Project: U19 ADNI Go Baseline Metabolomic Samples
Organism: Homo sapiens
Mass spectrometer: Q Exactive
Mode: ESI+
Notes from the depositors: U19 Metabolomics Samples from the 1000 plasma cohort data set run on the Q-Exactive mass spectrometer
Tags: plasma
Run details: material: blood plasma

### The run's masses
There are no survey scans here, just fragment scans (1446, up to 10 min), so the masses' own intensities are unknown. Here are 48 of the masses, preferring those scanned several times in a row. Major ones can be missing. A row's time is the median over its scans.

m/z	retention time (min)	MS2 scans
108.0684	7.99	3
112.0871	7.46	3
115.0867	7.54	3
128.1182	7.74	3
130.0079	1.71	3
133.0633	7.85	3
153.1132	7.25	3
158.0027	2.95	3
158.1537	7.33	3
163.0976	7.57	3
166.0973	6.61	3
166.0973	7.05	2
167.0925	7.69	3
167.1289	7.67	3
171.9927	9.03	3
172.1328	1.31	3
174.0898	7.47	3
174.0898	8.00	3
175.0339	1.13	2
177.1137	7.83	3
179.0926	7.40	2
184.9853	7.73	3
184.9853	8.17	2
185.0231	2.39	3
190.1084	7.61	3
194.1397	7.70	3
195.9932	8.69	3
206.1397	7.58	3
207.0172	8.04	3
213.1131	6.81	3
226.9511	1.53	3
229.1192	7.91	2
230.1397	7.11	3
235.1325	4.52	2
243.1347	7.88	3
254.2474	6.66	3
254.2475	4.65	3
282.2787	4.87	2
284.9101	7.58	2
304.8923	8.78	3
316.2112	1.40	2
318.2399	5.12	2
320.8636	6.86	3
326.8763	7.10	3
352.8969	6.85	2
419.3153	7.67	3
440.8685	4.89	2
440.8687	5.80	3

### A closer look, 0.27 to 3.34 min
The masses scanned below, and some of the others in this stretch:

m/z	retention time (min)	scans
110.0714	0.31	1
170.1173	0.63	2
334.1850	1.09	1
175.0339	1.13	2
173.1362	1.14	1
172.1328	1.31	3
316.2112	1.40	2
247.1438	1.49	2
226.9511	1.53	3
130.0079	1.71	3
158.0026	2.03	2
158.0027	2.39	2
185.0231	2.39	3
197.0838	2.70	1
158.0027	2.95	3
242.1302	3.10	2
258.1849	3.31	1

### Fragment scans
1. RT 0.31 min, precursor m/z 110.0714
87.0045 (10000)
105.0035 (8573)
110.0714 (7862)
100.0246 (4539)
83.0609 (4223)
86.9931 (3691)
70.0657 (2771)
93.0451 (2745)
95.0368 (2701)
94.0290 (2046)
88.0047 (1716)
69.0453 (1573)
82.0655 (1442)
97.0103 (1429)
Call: Assigned ions: 93.0451 C5H5N2+, 83.0609 C4H7N2+, 70.0657 C4H8N+. Ion formula probably C5H8N3+.

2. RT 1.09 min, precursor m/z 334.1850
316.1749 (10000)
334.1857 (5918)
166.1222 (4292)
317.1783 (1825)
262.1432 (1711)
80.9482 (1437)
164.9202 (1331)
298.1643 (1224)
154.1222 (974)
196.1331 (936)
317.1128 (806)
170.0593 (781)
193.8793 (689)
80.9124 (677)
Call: Tentative formulas, best first: C15H28NO7+, score 0.93. If right, neutral C15H27NO7, [M+H]+. Under C15H28NO7+: assigned ions: 316.1749 C15H26NO6+, 166.1222 C10H16NO+. Losses from the precursor: H2O to 316.1749, 2 H2O to 298.1643.

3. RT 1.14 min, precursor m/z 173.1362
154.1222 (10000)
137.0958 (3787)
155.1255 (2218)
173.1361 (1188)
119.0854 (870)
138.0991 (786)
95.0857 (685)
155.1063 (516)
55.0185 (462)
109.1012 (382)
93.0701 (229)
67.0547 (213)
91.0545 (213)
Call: [M+H]+ of C9H17NO2, probably gabapentin, NCC1(CC(=O)O)CCCCC1. The selected precursor is its M+1 isotope peak. Estimated probability 0.82.

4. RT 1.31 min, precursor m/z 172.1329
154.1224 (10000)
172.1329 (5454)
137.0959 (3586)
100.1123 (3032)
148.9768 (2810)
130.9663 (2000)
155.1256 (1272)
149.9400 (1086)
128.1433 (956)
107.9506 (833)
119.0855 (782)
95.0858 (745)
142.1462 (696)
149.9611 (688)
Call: Assigned product ions: 154.1224 C9H16NO+, 137.0959 C9H13O+, 128.1433 C8H18N+, 119.0855 C9H11+, 100.1123 C6H14N+, 95.0858 C7H11+. [M+H]+ of C9H17NO2, probably gabapentin, NCC1(CC(=O)O)CCCCC1. Estimated probability 0.89.
Structure candidates for C9H17NO2 [M+H]+, most likely first:
- gabapentin, NCC1(CC(=O)O)CCCCC1 (0.89)
- other (0.11)

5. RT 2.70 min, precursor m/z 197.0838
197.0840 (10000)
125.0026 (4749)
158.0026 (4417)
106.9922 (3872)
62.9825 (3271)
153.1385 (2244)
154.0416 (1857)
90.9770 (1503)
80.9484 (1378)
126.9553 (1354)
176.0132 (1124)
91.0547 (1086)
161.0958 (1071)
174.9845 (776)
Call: Ion formula probably C10H14ClN2+. A better scan would help confirm this. Some main peaks are unassigned, so the spectrum may be mixed.

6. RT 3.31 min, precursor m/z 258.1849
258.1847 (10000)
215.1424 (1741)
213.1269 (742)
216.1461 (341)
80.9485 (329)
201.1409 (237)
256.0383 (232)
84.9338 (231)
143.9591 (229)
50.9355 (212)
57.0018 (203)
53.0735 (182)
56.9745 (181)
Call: Ion formula probably C17H24NO+. Estimated probability 0.77.

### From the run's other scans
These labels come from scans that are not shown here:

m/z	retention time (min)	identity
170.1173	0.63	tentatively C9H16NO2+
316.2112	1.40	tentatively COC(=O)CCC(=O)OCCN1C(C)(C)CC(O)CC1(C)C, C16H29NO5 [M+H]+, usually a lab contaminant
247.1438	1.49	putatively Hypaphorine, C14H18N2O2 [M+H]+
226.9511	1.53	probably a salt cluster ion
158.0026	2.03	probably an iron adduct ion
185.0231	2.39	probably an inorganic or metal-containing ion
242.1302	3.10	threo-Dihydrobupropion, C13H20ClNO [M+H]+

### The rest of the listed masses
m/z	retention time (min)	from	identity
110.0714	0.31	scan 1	tentatively C5H8N3+
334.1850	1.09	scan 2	unknown
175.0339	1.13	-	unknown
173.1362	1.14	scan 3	perhaps an isotope peak of C9H18NO2+
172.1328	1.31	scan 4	likely gabapentin, C9H17NO2 [M+H]+
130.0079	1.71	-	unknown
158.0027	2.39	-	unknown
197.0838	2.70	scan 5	tentatively C10H14ClN2+ (the spectrum may be mixed)
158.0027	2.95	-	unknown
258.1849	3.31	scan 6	tentatively C17H24NO+